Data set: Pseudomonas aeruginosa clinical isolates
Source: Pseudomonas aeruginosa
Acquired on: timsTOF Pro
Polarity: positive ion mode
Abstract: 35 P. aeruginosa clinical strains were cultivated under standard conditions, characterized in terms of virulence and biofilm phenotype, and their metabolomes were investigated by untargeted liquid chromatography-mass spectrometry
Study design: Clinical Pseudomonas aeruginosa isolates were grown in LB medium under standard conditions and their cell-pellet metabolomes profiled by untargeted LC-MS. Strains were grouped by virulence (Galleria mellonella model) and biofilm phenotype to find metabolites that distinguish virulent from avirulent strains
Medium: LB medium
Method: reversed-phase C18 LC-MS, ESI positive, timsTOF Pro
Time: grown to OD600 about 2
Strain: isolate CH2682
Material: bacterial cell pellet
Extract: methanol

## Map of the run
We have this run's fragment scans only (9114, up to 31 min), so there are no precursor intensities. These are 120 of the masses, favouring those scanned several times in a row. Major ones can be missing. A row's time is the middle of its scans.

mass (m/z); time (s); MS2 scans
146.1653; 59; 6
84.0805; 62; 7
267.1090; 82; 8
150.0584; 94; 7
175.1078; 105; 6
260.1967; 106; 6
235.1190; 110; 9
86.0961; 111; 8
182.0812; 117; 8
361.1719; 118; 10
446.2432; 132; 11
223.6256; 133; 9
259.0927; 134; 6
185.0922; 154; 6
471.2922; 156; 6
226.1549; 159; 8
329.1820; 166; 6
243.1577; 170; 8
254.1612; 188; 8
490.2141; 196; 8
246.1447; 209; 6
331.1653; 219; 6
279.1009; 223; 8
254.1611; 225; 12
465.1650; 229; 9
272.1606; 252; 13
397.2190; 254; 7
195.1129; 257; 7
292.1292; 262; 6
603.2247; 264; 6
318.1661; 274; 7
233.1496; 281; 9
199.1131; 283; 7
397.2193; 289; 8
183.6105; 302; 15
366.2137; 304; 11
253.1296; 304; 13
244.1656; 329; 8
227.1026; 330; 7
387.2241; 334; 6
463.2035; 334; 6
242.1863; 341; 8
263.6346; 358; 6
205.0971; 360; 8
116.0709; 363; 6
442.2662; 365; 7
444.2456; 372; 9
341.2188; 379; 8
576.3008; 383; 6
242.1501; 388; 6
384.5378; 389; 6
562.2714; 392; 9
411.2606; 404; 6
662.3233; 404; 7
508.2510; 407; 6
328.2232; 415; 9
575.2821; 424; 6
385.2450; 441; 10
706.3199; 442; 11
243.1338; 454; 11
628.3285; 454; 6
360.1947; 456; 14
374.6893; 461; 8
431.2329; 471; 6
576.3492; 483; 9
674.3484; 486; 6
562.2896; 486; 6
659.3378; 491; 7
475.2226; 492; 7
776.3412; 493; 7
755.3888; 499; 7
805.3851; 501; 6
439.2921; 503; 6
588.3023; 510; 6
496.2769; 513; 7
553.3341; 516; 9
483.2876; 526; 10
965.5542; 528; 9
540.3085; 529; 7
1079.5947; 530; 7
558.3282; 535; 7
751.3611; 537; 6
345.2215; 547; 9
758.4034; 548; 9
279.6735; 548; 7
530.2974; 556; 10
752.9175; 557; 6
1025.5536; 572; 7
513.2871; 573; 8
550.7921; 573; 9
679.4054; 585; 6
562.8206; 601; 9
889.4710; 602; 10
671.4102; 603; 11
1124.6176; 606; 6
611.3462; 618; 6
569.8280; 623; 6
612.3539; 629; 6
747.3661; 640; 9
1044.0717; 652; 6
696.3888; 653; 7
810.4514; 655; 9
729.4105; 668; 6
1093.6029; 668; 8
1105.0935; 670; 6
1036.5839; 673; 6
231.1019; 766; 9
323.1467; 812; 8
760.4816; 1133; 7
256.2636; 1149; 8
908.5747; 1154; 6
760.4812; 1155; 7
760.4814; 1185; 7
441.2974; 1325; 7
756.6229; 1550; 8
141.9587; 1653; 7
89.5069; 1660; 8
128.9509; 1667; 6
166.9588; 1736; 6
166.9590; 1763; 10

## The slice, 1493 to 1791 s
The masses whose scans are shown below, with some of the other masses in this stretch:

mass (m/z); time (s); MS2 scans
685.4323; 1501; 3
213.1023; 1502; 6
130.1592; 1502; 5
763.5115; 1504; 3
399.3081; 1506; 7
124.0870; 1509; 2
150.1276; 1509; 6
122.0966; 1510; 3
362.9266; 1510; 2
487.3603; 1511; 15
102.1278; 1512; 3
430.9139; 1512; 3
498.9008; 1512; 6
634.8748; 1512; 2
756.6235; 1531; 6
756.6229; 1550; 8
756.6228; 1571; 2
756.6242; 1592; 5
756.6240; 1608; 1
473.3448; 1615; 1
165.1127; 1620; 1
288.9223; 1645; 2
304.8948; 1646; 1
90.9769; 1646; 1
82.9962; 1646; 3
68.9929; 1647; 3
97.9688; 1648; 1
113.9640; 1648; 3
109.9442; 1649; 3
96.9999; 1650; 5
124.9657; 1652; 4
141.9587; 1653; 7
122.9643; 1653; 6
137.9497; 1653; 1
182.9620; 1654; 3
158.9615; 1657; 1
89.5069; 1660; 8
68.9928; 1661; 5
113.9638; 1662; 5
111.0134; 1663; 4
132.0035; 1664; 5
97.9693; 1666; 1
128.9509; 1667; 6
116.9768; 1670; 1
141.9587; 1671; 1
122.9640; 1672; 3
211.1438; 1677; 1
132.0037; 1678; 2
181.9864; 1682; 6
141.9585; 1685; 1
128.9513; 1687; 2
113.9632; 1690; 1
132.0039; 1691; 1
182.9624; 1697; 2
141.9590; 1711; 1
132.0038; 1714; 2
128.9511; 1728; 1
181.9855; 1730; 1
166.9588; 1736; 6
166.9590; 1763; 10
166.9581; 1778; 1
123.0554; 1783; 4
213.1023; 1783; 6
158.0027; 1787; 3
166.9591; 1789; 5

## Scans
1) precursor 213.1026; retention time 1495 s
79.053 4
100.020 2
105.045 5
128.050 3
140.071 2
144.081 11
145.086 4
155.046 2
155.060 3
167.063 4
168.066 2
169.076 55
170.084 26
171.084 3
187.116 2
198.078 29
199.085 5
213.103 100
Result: Level 2: Harmine | C13H12N2O | [M+H]+ | COc1ccc2c(c1)[nH]c1c(C)nccc12. Compound class: Alkaloids and derivatives / Harmala alkaloids.

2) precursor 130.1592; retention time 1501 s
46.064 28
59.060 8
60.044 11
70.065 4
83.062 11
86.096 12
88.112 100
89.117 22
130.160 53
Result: Ion formula C8H20N+; adduct and structure open. Confidence 1.00. Likely class: Organonitrogen compounds.

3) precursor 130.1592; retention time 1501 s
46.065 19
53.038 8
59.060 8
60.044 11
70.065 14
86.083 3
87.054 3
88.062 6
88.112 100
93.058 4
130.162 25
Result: Assigned product ions: 88.112 C5H14N+, 46.065 C2H8N+. Ion formula C8H20N+; adduct and structure open. Confidence 0.99. Likely class: Organonitrogen compounds.

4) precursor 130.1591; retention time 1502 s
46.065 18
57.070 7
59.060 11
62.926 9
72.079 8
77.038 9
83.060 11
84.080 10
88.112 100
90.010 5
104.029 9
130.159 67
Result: Ion formula C8H20N+; adduct and structure open. Confidence 0.99. Likely class: Organonitrogen compounds.

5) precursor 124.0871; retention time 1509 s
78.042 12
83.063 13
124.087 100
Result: Ion formula C6H10N3+; adduct and structure open. This scan alone may not settle the call.

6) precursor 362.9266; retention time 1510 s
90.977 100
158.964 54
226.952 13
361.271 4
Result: Reads as salt cluster ion. Confidence 0.80.

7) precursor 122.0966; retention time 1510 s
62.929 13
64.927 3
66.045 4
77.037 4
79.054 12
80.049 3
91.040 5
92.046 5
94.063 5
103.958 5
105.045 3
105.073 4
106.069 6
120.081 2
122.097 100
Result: Mass differences fit C3H6 to 80.049. Ion formula C8H12N+; adduct and structure open. This scan alone may not settle the call.

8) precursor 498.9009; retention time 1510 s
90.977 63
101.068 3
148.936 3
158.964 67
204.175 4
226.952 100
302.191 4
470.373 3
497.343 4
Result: Reads as salt cluster ion. Confidence 0.96.

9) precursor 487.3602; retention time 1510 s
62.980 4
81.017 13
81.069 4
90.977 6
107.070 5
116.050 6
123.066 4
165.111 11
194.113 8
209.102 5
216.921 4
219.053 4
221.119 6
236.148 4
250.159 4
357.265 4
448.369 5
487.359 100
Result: No annotation.

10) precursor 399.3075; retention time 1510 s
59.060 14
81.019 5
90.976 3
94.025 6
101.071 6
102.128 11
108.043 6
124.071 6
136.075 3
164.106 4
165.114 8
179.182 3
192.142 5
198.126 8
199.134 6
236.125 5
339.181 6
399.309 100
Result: Small ions: 165.114 C8H13N4+, 102.128 C6H16N+, 101.071 C4H9N2O+, 59.060 C2H7N2+.

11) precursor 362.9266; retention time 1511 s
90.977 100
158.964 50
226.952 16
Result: Reads as salt cluster ion. Confidence 0.94.

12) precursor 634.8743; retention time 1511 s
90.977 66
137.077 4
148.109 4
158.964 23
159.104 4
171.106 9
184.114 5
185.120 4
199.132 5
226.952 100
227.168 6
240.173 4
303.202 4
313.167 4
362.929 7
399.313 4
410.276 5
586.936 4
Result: Reads as salt cluster ion. Confidence 0.80.

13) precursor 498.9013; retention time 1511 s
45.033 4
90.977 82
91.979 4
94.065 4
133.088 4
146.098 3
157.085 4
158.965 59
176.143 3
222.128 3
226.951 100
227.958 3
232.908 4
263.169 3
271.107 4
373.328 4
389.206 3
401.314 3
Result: Reads as salt cluster ion. Confidence 0.96.

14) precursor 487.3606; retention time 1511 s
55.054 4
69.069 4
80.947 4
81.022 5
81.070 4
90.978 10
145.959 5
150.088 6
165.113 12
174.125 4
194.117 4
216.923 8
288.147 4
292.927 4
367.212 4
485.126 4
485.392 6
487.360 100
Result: Small ions: 81.070 C6H9+, 55.054 C4H7+.

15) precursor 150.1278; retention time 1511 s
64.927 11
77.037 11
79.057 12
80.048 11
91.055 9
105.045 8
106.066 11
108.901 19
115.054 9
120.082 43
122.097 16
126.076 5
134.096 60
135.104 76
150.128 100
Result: Mass differences fit C2H4 to 122.097, C3H9N to 91.055. Ion formula C10H16N+; adduct and structure open. This scan alone may not settle the call. Confidence 0.98.

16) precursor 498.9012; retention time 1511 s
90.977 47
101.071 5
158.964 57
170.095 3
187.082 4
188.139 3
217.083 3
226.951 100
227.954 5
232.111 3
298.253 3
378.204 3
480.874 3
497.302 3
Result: Reads as salt cluster ion. Confidence 0.96.

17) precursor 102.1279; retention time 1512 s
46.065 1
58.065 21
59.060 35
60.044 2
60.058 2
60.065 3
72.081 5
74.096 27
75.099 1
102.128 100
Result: Mass differences fit C2H4 to 74.096. Fragment formulas: 74.096 C4H12N+, 72.081 C4H10N+, 58.065 C3H8N+. Ion formula C6H16N+; adduct and structure open. Confidence 1.00. Likely class: Organonitrogen compounds.

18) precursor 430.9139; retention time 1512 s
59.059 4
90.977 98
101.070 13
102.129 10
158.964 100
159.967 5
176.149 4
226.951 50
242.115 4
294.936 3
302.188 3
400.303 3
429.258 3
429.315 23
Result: Reads as salt cluster ion. Confidence 0.84.

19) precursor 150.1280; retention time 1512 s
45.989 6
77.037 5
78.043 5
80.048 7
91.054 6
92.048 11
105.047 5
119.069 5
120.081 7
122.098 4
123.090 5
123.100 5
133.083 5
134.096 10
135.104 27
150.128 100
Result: Mass differences fit C2H4 to 122.098, C3H9N to 91.054. Ion formula probably C10H16N+.

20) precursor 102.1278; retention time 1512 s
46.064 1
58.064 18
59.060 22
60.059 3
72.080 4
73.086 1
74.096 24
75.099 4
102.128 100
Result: Mass differences fit C2H4 to 74.096. Likely Triethylamine, CCN(CC)CC (C6H15N, [M+H]+). Confidence 0.76. Likely class: Organonitrogen compounds. This scan alone may not settle the call.
Candidates for C6H15N [M+H]+, with the chance of each: Triethylamine, CCN(CC)CC, p=76%; something else, p=24%

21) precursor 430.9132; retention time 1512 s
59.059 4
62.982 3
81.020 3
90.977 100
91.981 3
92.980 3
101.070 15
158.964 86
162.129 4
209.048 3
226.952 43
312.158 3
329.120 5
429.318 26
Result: Reads as salt cluster ion. Confidence 0.84.

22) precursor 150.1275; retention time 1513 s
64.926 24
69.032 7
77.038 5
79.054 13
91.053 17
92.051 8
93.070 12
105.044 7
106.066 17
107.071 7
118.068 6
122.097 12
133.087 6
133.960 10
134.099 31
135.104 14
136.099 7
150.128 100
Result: Mass differences fit C2H4 to 122.097, C3H9N to 91.053. Ion formula C10H16N+; adduct and structure open. This scan alone may not settle the call.

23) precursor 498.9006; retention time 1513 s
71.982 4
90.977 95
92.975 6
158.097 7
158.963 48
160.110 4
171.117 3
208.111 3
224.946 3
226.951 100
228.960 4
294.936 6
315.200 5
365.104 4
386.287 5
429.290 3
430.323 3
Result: Reads as salt cluster ion. Confidence 0.96.

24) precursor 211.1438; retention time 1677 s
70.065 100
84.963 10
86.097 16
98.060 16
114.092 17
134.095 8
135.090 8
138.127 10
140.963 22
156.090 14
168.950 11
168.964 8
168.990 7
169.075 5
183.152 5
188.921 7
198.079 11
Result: Tentatively Cyclo(proline-leucine), CC(C)CC1NC(=O)C2CCCN2C1=O or a related isomer (C11H18N2O2, [M+H]+). Confidence 0.60. Likely class: Carboxylic acids and derivatives.
Candidates for C11H18N2O2 [M+H]+, with the chance of each: Cyclo(proline-leucine), CC(C)CC1NC(=O)C2CCCN2C1=O, p=47%; something else, p=53%

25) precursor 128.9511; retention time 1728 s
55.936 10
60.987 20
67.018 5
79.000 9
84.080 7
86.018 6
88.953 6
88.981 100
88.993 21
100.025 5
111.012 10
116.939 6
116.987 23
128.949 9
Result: Reads as inorganic or metal-containing ion. Confidence 0.80.

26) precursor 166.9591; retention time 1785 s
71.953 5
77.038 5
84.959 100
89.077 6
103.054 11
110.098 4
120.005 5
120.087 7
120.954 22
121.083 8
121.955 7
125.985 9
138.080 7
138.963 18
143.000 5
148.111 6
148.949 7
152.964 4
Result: Reads as inorganic or metal-containing ion. Confidence 0.80.

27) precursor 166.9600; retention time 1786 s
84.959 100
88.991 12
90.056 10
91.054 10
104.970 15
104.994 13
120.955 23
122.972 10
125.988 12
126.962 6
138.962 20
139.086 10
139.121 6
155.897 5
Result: Reads as inorganic or metal-containing ion. Confidence 0.80.

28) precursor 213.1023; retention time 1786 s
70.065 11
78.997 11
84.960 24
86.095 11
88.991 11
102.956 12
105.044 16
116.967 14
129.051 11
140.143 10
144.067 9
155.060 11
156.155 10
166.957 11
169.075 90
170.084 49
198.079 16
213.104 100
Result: Unassigned.

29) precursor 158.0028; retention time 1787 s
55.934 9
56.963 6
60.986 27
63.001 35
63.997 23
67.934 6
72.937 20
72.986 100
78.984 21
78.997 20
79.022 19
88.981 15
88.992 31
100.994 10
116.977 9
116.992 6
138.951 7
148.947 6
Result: Reads as inorganic or metal-containing ion. This scan alone may not settle the call. Confidence 0.78.

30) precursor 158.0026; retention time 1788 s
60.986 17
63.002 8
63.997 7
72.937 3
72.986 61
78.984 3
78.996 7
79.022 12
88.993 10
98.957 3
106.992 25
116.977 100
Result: Reads as inorganic or metal-containing ion. Confidence 0.80.

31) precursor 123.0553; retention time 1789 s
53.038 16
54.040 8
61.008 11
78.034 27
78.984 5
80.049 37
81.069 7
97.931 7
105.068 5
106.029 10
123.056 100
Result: Mass differences fit NH3 to 106.029, HNCO to 80.049, CH3NO to 78.034. Tentatively Nicotinamide, NC(=O)c1cccnc1 or a related isomer (C6H6N2O, [M+H]+). This scan alone may not settle the call. Confidence 0.55.
Candidates for C6H6N2O [M+H]+, with the chance of each: Nicotinamide, NC(=O)c1cccnc1, p=35%; Isonicotinamide, NC(=O)c1ccncc1, p=3%; something else, p=62%

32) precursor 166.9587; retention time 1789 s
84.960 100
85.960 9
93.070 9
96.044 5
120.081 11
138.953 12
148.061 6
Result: Reads as inorganic or metal-containing ion. Confidence 0.80.

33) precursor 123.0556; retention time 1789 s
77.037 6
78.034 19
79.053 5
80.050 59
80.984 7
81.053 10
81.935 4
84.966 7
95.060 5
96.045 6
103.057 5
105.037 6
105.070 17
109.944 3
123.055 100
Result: Mass differences fit HCN to 96.045, HNCO to 80.050, CH3NO to 78.034. Likely Nicotinamide, NC(=O)c1cccnc1 (C6H6N2O, [M+H]+). Confidence 0.84. Likely class: Pyridines and derivatives. This scan alone may not settle the call.
Candidates for C6H6N2O [M+H]+, with the chance of each: Nicotinamide, NC(=O)c1cccnc1, p=84%; something else, p=16%

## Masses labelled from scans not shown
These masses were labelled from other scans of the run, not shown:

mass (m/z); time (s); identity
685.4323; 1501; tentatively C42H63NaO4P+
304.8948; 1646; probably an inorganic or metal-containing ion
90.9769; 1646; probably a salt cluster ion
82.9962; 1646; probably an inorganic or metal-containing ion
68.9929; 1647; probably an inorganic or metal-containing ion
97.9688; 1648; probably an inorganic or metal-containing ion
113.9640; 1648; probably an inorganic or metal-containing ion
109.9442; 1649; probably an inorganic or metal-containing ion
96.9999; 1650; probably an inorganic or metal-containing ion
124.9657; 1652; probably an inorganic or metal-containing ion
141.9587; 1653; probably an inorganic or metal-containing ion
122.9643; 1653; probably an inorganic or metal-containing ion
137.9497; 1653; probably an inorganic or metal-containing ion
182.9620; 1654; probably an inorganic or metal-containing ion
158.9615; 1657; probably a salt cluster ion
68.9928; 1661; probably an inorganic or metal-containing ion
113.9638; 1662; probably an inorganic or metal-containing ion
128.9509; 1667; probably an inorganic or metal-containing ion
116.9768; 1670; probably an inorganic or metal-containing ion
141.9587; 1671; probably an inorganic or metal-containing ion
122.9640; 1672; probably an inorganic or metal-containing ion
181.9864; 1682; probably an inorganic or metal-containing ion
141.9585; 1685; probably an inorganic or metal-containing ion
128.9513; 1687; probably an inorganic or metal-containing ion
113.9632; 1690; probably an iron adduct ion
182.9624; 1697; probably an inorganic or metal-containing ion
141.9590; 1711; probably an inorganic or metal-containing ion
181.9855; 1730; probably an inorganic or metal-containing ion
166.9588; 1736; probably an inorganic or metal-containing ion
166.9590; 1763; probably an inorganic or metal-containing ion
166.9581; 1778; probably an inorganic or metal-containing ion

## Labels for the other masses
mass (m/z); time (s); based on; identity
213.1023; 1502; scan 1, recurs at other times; putatively Harmine, C13H12N2O [M+H]+ (perhaps background, or a peak's tail)
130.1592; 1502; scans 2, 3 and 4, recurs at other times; C8H20N+ (perhaps background, or a peak's tail)
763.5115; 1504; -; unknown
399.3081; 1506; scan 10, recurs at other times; unknown (perhaps background, or a peak's tail)
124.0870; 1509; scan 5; probably C6H10N3+
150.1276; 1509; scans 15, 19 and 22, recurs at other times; probably C10H16N+ (perhaps background, or a peak's tail)
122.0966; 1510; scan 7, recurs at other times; probably C8H12N+ (perhaps background, or a peak's tail)
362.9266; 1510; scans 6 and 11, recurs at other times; probably a salt cluster ion (perhaps background, or a peak's tail)
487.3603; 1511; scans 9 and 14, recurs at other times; unknown (perhaps background, or a peak's tail)
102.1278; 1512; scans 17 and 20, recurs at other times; likely Triethylamine, C6H15N [M+H]+, usually a lab contaminant (perhaps background, or a peak's tail)
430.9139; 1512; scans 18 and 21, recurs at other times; probably a salt cluster ion (perhaps background, or a peak's tail)
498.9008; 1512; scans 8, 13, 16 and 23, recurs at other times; probably a salt cluster ion (perhaps background, or a peak's tail)
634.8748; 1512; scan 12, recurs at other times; probably a salt cluster ion (perhaps background, or a peak's tail)
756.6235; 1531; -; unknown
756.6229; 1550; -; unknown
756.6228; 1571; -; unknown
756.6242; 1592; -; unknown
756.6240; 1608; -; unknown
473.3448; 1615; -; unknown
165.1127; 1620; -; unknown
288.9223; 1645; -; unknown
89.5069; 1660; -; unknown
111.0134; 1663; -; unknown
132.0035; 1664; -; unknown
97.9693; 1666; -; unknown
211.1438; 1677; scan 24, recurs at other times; tentatively Cyclo(proline-leucine) or an isomer, C11H18N2O2 [M+H]+ (perhaps background, or a peak's tail)
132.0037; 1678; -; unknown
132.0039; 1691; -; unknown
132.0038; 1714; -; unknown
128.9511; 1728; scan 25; probably an inorganic or metal-containing ion
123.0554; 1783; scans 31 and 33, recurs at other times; likely Nicotinamide, C6H6N2O [M+H]+ (perhaps background, or a peak's tail)
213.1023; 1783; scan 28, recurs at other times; unknown (perhaps background, or a peak's tail)
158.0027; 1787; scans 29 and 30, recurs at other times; probably an inorganic or metal-containing ion (perhaps background, or a peak's tail)
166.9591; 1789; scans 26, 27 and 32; probably an inorganic or metal-containing ion